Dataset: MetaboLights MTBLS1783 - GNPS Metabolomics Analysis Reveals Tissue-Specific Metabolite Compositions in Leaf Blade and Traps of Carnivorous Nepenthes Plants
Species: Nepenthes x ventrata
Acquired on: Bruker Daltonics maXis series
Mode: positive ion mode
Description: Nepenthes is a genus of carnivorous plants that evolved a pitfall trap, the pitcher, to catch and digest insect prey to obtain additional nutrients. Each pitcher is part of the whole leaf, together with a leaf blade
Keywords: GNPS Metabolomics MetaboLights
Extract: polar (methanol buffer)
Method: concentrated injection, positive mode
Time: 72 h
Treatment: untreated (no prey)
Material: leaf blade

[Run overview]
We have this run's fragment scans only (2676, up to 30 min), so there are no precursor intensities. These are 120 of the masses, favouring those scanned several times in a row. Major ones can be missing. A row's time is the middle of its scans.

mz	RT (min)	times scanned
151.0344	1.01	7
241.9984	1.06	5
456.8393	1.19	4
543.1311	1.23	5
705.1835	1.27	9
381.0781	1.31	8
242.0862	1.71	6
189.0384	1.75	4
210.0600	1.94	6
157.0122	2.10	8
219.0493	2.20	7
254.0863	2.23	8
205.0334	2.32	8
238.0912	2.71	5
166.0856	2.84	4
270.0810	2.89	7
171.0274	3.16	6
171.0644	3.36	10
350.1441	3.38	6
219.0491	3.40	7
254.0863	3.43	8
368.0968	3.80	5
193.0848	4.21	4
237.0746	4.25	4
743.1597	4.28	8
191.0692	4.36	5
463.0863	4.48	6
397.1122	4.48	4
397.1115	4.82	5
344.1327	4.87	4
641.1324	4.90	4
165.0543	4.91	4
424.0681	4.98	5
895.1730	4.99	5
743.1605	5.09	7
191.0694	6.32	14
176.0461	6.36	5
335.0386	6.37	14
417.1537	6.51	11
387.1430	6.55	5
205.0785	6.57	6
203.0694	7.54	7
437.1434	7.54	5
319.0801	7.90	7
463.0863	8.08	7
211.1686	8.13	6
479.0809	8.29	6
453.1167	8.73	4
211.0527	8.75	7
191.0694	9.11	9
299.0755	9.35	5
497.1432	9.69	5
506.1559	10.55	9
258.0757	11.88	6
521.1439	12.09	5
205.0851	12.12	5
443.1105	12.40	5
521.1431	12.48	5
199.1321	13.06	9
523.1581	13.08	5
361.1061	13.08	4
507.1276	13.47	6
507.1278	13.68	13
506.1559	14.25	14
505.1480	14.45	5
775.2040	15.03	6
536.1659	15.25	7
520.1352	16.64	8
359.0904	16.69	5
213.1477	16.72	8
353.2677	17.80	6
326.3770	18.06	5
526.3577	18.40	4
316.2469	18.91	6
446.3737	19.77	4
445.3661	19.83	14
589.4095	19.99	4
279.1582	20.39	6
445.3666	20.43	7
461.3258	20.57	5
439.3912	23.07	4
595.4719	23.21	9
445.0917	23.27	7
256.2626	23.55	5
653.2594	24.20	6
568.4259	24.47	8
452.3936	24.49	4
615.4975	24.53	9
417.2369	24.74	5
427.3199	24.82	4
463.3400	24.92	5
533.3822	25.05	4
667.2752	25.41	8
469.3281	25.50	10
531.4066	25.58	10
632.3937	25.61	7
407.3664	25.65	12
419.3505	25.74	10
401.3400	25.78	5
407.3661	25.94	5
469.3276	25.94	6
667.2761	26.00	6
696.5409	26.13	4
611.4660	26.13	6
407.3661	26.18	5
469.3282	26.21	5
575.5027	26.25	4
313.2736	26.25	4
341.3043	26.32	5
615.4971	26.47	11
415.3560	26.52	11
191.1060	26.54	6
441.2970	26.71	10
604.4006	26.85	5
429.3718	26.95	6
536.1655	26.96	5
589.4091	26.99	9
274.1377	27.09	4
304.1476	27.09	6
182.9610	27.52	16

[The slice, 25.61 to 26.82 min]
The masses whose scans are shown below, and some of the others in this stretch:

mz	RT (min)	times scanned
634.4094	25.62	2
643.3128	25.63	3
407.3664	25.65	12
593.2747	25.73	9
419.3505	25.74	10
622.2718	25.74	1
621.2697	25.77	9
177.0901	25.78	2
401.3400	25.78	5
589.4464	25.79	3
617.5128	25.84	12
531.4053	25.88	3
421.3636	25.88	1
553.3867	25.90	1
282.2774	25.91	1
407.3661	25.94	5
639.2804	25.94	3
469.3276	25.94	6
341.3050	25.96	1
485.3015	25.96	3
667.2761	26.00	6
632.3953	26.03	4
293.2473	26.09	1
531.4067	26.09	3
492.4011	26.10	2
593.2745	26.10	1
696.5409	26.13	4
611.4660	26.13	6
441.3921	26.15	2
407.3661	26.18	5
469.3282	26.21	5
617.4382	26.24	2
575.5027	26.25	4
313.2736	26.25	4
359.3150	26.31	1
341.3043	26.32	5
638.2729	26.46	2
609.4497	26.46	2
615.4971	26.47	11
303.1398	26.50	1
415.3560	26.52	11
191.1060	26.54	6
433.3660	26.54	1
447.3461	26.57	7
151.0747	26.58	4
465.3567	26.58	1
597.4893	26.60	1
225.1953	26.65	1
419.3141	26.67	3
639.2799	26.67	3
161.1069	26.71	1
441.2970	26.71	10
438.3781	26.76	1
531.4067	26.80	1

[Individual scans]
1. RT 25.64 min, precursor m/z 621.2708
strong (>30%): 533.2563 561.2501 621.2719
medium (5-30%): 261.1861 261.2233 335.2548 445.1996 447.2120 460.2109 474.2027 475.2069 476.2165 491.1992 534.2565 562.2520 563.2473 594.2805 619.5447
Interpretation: Losses from the precursor: C2H4O2 to 561.2501.

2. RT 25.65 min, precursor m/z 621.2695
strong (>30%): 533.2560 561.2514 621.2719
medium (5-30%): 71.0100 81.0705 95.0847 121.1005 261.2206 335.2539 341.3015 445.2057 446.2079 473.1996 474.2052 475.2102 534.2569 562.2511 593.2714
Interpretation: Losses from the precursor: C2H4O2 to 561.2514. Fragments with one fitting formula: 121.1005 C9H13+, 95.0847 C7H11+, 81.0705 C6H9+.

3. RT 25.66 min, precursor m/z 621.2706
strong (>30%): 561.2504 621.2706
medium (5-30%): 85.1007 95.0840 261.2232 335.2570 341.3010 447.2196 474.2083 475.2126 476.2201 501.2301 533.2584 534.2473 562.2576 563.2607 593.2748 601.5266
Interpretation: Losses from the precursor: C2H4O2 to 561.2504, C6H10O4 to 475.2126. Fragments with one fitting formula: 85.1007 C6H13+.

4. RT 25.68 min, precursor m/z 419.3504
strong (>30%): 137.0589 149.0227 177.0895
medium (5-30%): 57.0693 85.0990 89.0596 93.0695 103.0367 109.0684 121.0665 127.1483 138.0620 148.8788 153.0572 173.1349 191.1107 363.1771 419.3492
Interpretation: The ion is C27H47O3+.

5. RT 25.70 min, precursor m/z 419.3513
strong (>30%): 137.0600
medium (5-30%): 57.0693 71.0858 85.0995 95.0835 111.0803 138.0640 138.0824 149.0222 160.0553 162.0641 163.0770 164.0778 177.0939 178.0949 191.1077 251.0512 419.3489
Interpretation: The ion is C27H47O3+. This scan alone may not settle the call.
Fragment ions:
- m/z 57.0693 C4H9+
- m/z 71.0858 C5H11+
- m/z 111.0803 C7H11O+
- m/z 137.0600 C8H9O2+
- m/z 419.3489 C27H47O3+ precursor
Possible structures for C27H46O3 [M+H]+ (probability):
- 0.06 Cc1cc(O)cc2c1OC(C)(CCCC(C)CCCC(C)CCCC(C)CO)CC2
- 0.04 4-(hexadecoxymethyl)-2-phenyl-1,3-dioxane, CCCCCCCCCCCCCCCCOCC1CCOC(c2ccccc2)O1
- 0.90 other

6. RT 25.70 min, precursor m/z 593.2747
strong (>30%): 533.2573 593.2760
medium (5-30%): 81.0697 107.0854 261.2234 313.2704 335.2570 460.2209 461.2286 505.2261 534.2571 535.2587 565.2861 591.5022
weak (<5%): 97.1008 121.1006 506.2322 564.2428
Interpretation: Ion formula probably C35H37N4O5+.

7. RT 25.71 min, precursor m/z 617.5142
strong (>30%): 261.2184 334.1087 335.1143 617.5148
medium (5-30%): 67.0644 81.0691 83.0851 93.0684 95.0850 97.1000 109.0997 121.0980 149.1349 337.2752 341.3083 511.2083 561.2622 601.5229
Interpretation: The ion is C39H69O5+. This scan alone may not settle the call. Some main peaks are unassigned, so the spectrum may be mixed.

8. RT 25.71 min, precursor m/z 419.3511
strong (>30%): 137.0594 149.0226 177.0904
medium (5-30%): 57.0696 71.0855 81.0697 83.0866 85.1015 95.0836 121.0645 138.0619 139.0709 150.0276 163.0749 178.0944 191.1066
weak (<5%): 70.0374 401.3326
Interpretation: C27H47O3+; most likely C27H46O3 as [M+H]+. No structure assigned. Class: Prenol lipids.
Fragment ions:
- m/z 57.0696 C4H9+
- m/z 71.0855 C5H11+
- m/z 81.0697 C6H9+
- m/z 85.1015 C6H13+
- m/z 121.0645 C8H9O+
- m/z 137.0594 C8H9O2+
- m/z 163.0749 C10H11O2+
- m/z 177.0904 C11H13O2+
- m/z 191.1066 C12H15O2+
Possible structures for C27H46O3 [M+H]+ (probability):
- 0.49 Cc1cc(O)cc2c1OC(C)(CCCC(C)CCCC(C)CCCC(C)CO)CC2
- 0.51 other

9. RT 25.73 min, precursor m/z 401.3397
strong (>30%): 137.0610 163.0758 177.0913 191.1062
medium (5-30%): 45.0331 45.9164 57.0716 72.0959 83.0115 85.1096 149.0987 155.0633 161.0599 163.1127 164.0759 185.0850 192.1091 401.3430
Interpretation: Appears at about the same time as scan 8, and together they fit one molecule, C27H46O3, as [M+H]+ there and [M+H-H2O]+ here. So this ion is probably C27H45O2+.
Fragment ions:
- m/z 45.0331 C2H5O+
- m/z 161.0599 C10H9O2+
- m/z 163.0758 C10H11O2+
- m/z 177.0913 C11H13O2+
- m/z 191.1062 C12H15O2+
- m/z 401.3430 C27H45O2+ precursor
Possible structures for C27H44O2 [M+H]+ (probability):
- 0.06 CC(C)=CCCC(C)CCCC(C)CCCC1(C)CCc2cc(O)cc(C)c2O1
- 0.05 CC(=CCCC(C)CCCC1(C)CCc2cc(O)cc(C)c2O1)CCCC(C)C
- 0.89 other

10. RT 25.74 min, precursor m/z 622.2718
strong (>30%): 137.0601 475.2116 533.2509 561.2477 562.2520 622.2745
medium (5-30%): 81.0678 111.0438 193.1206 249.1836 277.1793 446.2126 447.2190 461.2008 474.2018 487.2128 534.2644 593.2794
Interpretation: Fragments with one fitting formula: 137.0601 C8H9O2+, 111.0438 C6H7O2+.

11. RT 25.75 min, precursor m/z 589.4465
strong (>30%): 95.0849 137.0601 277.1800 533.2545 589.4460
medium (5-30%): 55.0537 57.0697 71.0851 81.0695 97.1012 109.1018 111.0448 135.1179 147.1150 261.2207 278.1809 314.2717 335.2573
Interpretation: Ion formula probably C36H61O6+. This scan alone may not settle the call.
Fragment ions:
- m/z 55.0537 C4H7+
- m/z 57.0697 C4H9+
- m/z 71.0851 C5H11+
- m/z 81.0695 C6H9+
- m/z 95.0849 C7H11+
- m/z 97.1012 C7H13+
- m/z 109.1018 C8H13+
- m/z 111.0448 C6H7O2+
- m/z 137.0601 C8H9O2+
- m/z 261.2207 C18H29O+
- m/z 277.1800 C17H25O3+
- m/z 335.2573 C21H35O3+
- m/z 589.4460 C36H61O6+ precursor

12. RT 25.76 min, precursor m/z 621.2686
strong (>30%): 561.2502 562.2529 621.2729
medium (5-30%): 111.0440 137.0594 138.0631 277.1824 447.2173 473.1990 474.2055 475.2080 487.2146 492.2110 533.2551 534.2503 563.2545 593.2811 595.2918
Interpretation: Losses from the precursor: C2H4O2 to 561.2502. Fragments with one fitting formula: 111.0440 C6H7O2+.

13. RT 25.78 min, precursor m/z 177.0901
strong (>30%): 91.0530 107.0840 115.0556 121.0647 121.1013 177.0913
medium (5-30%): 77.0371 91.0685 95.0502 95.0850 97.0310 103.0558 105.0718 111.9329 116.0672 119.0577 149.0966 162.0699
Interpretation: The ion is C11H13O2+.

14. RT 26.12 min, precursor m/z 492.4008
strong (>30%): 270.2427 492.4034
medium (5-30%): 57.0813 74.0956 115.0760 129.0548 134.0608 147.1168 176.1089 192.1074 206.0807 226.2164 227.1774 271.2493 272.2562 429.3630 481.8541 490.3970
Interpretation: The ion is C28H55NNaO4+. This ion alone may not settle the call.
Fragment ions:
- m/z 74.0956 C4H12N+
- m/z 115.0760 C6H11O2+
- m/z 129.0548 C6H9O3+
- m/z 134.0608 C8H8NO+
- m/z 147.1168 C11H15+
- m/z 226.2164 C14H28NO+
- m/z 270.2427 C16H32NO2+

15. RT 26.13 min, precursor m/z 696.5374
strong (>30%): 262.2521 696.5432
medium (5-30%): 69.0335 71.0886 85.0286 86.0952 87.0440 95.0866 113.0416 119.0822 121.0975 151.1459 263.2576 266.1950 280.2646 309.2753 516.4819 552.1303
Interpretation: The ion is C40H74NO8+. Class: Sphingolipids.
Fragment ions:
- m/z 69.0335 C4H5O+
- m/z 85.0286 C4H5O2+
- m/z 87.0440 C4H7O2+
- m/z 262.2521 C18H32N+
- m/z 266.1950 C12H28NO5+
- m/z 696.5432 C40H74NO8+ precursor

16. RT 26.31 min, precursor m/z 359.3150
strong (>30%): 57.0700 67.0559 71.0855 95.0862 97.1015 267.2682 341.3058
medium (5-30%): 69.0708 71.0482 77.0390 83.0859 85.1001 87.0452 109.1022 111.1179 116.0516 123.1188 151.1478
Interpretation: [M+H]+ of C21H42O4. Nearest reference: MG 18:0; the fit is partial. Compound class: monoacylglycerol.
Fragment ions:
- m/z 57.0700 C4H9+
- m/z 71.0855 C5H11+
- m/z 83.0859 C6H11+
- m/z 85.1001 C6H13+
- m/z 95.0862 C7H11+
- m/z 97.1015 C7H13+
- m/z 151.1478 C11H19+
- m/z 267.2682 C18H35O+
- m/z 341.3058 C21H41O3+

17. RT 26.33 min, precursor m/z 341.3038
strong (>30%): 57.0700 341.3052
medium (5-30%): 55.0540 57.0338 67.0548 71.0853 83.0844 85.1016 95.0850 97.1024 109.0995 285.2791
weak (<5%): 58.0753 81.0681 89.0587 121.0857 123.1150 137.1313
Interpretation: Appears at about the same time as scan 16, and together they fit one molecule, C21H42O4, as [M+H]+ there and [M+H-H2O]+ here. That would make the ion C21H41O3+.
Fragment ions:
- m/z 55.0540 C4H7+
- m/z 57.0338 C3H5O+
- m/z 57.0700 C4H9+
- m/z 67.0548 C5H7+
- m/z 71.0853 C5H11+
- m/z 85.1016 C6H13+
- m/z 95.0850 C7H11+
- m/z 121.0857 C5H13O3+
- m/z 137.1313 C10H17+
- m/z 285.2791 C18H37O2+
- m/z 341.3052 C21H41O3+ precursor

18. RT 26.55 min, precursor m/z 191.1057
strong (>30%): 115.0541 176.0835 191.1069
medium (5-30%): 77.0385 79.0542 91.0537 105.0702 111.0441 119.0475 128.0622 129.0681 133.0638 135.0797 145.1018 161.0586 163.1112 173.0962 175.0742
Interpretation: The ion is C12H15O2+.
Fragment ions:
- m/z 77.0385 C6H5+
- m/z 79.0542 C6H7+
- m/z 91.0537 C7H7+
- m/z 105.0702 C8H9+
- m/z 111.0441 C6H7O2+
- m/z 115.0541 C9H7+
- m/z 128.0622 C10H8+•
- m/z 133.0638 C9H9O+
- m/z 135.0797 C9H11O+
- m/z 145.1018 C11H13+
- m/z 161.0586 C10H9O2+
- m/z 163.1112 C11H15O+
- m/z 173.0962 C12H13O+
- m/z 175.0742 C11H11O2+
- m/z 176.0835 C11H12O2+•
- m/z 191.1069 C12H15O2+ precursor

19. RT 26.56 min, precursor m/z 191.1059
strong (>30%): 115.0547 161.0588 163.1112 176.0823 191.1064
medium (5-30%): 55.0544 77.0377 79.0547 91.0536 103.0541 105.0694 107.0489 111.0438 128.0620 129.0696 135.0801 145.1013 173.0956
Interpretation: The ion is C12H15O2+.
Fragment ions:
- m/z 55.0544 C4H7+
- m/z 77.0377 C6H5+
- m/z 79.0547 C6H7+
- m/z 91.0536 C7H7+
- m/z 103.0541 C8H7+
- m/z 105.0694 C8H9+
- m/z 107.0489 C7H7O+
- m/z 111.0438 C6H7O2+
- m/z 115.0547 C9H7+
- m/z 128.0620 C10H8+•
- m/z 129.0696 C10H9+
- m/z 135.0801 C9H11O+
- m/z 145.1013 C11H13+
- m/z 161.0588 C10H9O2+
- m/z 163.1112 C11H15O+
- m/z 173.0956 C12H13O+
- m/z 176.0823 C11H12O2+•
- m/z 191.1064 C12H15O2+ precursor

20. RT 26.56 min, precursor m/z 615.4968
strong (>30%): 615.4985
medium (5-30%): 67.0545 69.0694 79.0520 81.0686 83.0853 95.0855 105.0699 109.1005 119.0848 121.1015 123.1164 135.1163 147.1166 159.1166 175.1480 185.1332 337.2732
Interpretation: C39H67O5+; most likely C39H66O5 as [M+H]+. No structure assigned. Class: Glycerolipids.
Fragment ions:
- m/z 67.0545 C5H7+
- m/z 69.0694 C5H9+
- m/z 83.0853 C6H11+
- m/z 95.0855 C7H11+
- m/z 105.0699 C8H9+
- m/z 109.1005 C8H13+
- m/z 119.0848 C9H11+
- m/z 121.1015 C9H13+
- m/z 123.1164 C9H15+
- m/z 135.1163 C10H15+
- m/z 147.1166 C11H15+
- m/z 159.1166 C12H15+
- m/z 175.1480 C13H19+
- m/z 337.2732 C21H37O3+
- m/z 615.4985 C39H67O5+ precursor

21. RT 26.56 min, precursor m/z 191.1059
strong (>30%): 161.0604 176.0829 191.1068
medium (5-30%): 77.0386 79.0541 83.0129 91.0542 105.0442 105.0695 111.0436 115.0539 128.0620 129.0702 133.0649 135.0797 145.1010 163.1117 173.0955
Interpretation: The ion is C12H15O2+.
Fragment ions:
- m/z 77.0386 C6H5+
- m/z 79.0541 C6H7+
- m/z 83.0129 C4H3O2+
- m/z 91.0542 C7H7+
- m/z 105.0695 C8H9+
- m/z 111.0436 C6H7O2+
- m/z 115.0539 C9H7+
- m/z 128.0620 C10H8+•
- m/z 129.0702 C10H9+
- m/z 133.0649 C9H9O+
- m/z 135.0797 C9H11O+
- m/z 145.1010 C11H13+
- m/z 161.0604 C10H9O2+
- m/z 163.1117 C11H15O+
- m/z 173.0955 C12H13O+
- m/z 176.0829 C11H12O2+•
- m/z 191.1068 C12H15O2+ precursor

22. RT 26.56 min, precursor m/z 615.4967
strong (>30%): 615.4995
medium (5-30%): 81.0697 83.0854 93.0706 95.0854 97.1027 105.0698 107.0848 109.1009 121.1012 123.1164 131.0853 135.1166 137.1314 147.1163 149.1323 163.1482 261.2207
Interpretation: Ion formula probably C39H67O5+.
Fragment ions:
- m/z 81.0697 C6H9+
- m/z 83.0854 C6H11+
- m/z 93.0706 C7H9+
- m/z 95.0854 C7H11+
- m/z 105.0698 C8H9+
- m/z 107.0848 C8H11+
- m/z 109.1009 C8H13+
- m/z 121.1012 C9H13+
- m/z 123.1164 C9H15+
- m/z 131.0853 C10H11+
- m/z 135.1166 C10H15+
- m/z 137.1314 C10H17+
- m/z 147.1163 C11H15+
- m/z 149.1323 C11H17+
- m/z 163.1482 C12H19+
- m/z 261.2207 C18H29O+
- m/z 615.4995 C39H67O5+ precursor

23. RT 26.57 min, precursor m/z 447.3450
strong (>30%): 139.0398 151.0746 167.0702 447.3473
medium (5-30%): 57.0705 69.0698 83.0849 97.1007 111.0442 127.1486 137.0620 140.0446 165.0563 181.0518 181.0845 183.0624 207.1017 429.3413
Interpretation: The ion is C28H47O4+.
Fragment ions:
- m/z 57.0705 C4H9+
- m/z 69.0698 C5H9+
- m/z 83.0849 C6H11+
- m/z 97.1007 C7H13+
- m/z 111.0442 C6H7O2+
- m/z 127.1486 C9H19+
- m/z 151.0746 C9H11O2+
- m/z 167.0702 C9H11O3+
- m/z 207.1017 C12H15O3+
- m/z 447.3473 C28H47O4+ precursor

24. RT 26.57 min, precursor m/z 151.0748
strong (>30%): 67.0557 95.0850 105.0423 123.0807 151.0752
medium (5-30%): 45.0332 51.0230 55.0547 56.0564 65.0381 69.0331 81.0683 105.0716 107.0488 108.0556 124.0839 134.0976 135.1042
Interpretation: The ion is C9H11O2+.
Fragment ions:
- m/z 45.0332 C2H5O+
- m/z 51.0230 C4H3+
- m/z 55.0547 C4H7+
- m/z 65.0381 C5H5+
- m/z 69.0331 C4H5O+
- m/z 95.0850 C7H11+
- m/z 107.0488 C7H7O+
- m/z 123.0807 C8H11O+
- m/z 151.0752 C9H11O2+ precursor
Possible structures for C9H10O2 [M+H]+ (probability):
- 0.10 2-Ethyl-4-(2-furanyl)-2-propenal, CCC(C=O)=Cc1ccco1
- 0.08 2-(furan-3-ylmethylidene)butanal, CCC(C=O)=Cc1ccoc1
- 0.04 O=CCC1C(=O)C2C=CCC21
- 0.78 other

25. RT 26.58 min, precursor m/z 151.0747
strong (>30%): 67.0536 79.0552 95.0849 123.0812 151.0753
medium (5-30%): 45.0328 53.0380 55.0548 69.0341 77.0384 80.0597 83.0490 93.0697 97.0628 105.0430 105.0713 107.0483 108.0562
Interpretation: The ion is C9H11O2+.
Fragment ions:
- m/z 45.0328 C2H5O+
- m/z 53.0380 C4H5+
- m/z 55.0548 C4H7+
- m/z 67.0536 C5H7+
- m/z 69.0341 C4H5O+
- m/z 77.0384 C6H5+
- m/z 83.0490 C5H7O+
- m/z 93.0697 C7H9+
- m/z 95.0849 C7H11+
- m/z 107.0483 C7H7O+
- m/z 108.0562 C7H8O+•
- m/z 123.0812 C8H11O+
- m/z 151.0753 C9H11O2+ precursor
Possible structures for C9H10O2 [M+H]+ (probability):
- 0.28 2-Ethyl-4-(2-furanyl)-2-propenal, CCC(C=O)=Cc1ccco1
- 0.09 2-(furan-3-ylmethylidene)butanal, CCC(C=O)=Cc1ccoc1
- 0.06 3-(4-methylfuran-2-yl)but-2-enal, CC(=CC=O)c1cc(C)co1
- 0.57 other

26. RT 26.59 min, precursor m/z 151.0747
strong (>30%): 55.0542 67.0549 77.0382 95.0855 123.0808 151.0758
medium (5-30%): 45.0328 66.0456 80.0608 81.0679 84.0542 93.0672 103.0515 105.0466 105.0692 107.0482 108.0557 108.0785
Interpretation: The ion is C9H11O2+.
Fragment ions:
- m/z 45.0328 C2H5O+
- m/z 55.0542 C4H7+
- m/z 67.0549 C5H7+
- m/z 77.0382 C6H5+
- m/z 95.0855 C7H11+
- m/z 105.0692 C8H9+
- m/z 107.0482 C7H7O+
- m/z 123.0808 C8H11O+
- m/z 151.0758 C9H11O2+ precursor

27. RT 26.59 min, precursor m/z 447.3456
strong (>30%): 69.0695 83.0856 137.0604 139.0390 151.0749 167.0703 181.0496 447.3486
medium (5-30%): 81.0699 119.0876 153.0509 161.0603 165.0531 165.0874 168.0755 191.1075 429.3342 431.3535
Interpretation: The ion is C28H47O4+.
Fragment ions:
- m/z 69.0695 C5H9+
- m/z 81.0699 C6H9+
- m/z 83.0856 C6H11+
- m/z 137.0604 C8H9O2+
- m/z 139.0390 C7H7O3+
- m/z 151.0749 C9H11O2+
- m/z 161.0603 C10H9O2+
- m/z 167.0703 C9H11O3+
- m/z 181.0496 C9H9O4+
- m/z 429.3342 C28H45O3+
- m/z 447.3486 C28H47O4+ precursor

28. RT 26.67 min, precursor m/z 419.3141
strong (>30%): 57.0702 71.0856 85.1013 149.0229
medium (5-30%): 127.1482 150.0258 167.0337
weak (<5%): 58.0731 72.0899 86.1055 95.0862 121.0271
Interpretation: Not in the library, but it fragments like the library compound (CC(CC(=O)OCC=CCO)C1CCC2C3CCC4CC(O)CCC4(C)C3CCC12C) offset by -14.0157 = -CH2. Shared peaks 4, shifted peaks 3. Formula C26H42O4, [M+H]+. Likely change: one CH2 fewer (demethylated form or lower homolog). The scaffold is a hypothesis.
Fragment ions:
- m/z 57.0702 C4H9+
- m/z 71.0856 C5H11+
- m/z 85.1013 C6H13+
- m/z 127.1482 C9H19+
- m/z 149.0229 C8H5O3+
- m/z 167.0337 C8H7O4+

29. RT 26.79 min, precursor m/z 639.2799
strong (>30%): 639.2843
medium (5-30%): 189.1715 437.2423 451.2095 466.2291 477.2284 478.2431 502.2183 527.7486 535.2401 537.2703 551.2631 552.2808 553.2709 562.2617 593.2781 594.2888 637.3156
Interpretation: Formula C31H36F2N8O5 ([M+H]+), rings plus double bonds: 17. No structure assigned.
Fragment ions:
- m/z 189.1715 C8H21N4O+
- m/z 535.2401 C26H31N8O5+
- m/z 552.2808 C27H36N8O5+•
- m/z 593.2781 C30H35F2N8O3+
- m/z 594.2888 C30H36F2N8O3+•
- m/z 639.2843 C31H37F2N8O5+ precursor

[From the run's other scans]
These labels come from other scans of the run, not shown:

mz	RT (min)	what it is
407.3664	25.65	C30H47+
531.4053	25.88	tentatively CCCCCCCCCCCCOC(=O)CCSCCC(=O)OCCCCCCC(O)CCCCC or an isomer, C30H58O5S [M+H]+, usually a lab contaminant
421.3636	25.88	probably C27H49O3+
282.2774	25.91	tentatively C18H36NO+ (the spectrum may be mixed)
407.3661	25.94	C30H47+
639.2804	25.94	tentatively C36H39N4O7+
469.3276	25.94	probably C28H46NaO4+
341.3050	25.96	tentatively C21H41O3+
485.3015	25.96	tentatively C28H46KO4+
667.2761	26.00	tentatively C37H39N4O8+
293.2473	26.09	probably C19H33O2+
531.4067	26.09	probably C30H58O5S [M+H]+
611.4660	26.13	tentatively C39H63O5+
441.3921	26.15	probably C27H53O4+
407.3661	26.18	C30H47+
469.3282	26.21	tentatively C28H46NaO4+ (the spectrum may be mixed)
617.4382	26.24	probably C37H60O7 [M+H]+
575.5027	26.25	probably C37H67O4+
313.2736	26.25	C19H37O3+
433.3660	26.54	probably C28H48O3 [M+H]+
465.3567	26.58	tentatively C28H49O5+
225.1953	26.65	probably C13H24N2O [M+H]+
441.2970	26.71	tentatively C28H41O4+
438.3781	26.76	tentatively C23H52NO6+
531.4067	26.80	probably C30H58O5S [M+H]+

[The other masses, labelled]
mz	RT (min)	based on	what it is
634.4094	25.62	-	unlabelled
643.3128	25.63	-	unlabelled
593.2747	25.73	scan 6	tentatively C35H37N4O5+
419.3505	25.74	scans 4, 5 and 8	probably C27H46O3 [M+H]+
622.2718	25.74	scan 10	unlabelled
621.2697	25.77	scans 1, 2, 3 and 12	unlabelled
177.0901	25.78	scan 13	probably C11H13O2+
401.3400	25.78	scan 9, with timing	probably [M+H-H2O]+ of the molecule that gives 419.3505 (C27H46O3)
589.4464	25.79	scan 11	tentatively C36H61O6+
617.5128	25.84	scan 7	probably C39H69O5+ (the spectrum may be mixed)
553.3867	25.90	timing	probably [M+Na]+ of the molecule that gives 531.4053 (tentatively CCCCCCCCCCCCOC(=O)CCSCCC(=O)OCCCCCCC(O)CCCCC or an isomer), usually a lab contaminant
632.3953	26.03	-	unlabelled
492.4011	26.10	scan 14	probably C28H55NNaO4+
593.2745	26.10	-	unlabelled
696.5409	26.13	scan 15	C40H74NO8+
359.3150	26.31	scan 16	tentatively MG 18:0 or an isomer, C21H42O4 [M+H]+
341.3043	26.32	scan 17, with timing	probably [M+H-H2O]+ of the molecule that gives 359.3150 (tentatively MG 18:0 or an isomer)
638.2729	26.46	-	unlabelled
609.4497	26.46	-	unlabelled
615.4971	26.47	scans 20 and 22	probably C39H66O5 [M+H]+
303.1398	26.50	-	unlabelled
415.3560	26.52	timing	probably [M+H-H2O]+ of the molecule that gives 433.3660 (C28H48O3)
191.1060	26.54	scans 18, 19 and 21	C12H15O2+
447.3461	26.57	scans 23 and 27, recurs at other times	C28H47O4+ (perhaps background, or a peak's tail)
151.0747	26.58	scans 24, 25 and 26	C9H11O2+
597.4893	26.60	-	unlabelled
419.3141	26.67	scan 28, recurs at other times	probably C26H42O4 [M+H]+ (perhaps background, or a peak's tail)
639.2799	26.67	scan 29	probably C31H36F2N8O5 [M+H]+
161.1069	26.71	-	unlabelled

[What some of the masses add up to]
- At 25.74 min, 2 masses probably come from one molecule, C27H46O3: 419.3505 [M+H]+ and 401.3400 [M+H-H2O]+.
- At 25.88 min, 2 masses probably come from one molecule, tentatively CCCCCCCCCCCCOC(=O)CCSCCC(=O)OCCCCCCC(O)CCCCC or an isomer (C30H58O5S), usually a lab contaminant: 531.4053 [M+H]+ and 553.3867 [M+Na]+.
- At 26.31 min, 2 masses probably come from one molecule, tentatively MG 18:0 or an isomer (C21H42O4): 359.3150 [M+H]+ and 341.3043 [M+H-H2O]+.
- At 26.54 min, 2 masses probably come from one molecule, C28H48O3: 433.3660 [M+H]+ and 415.3560 [M+H-H2O]+.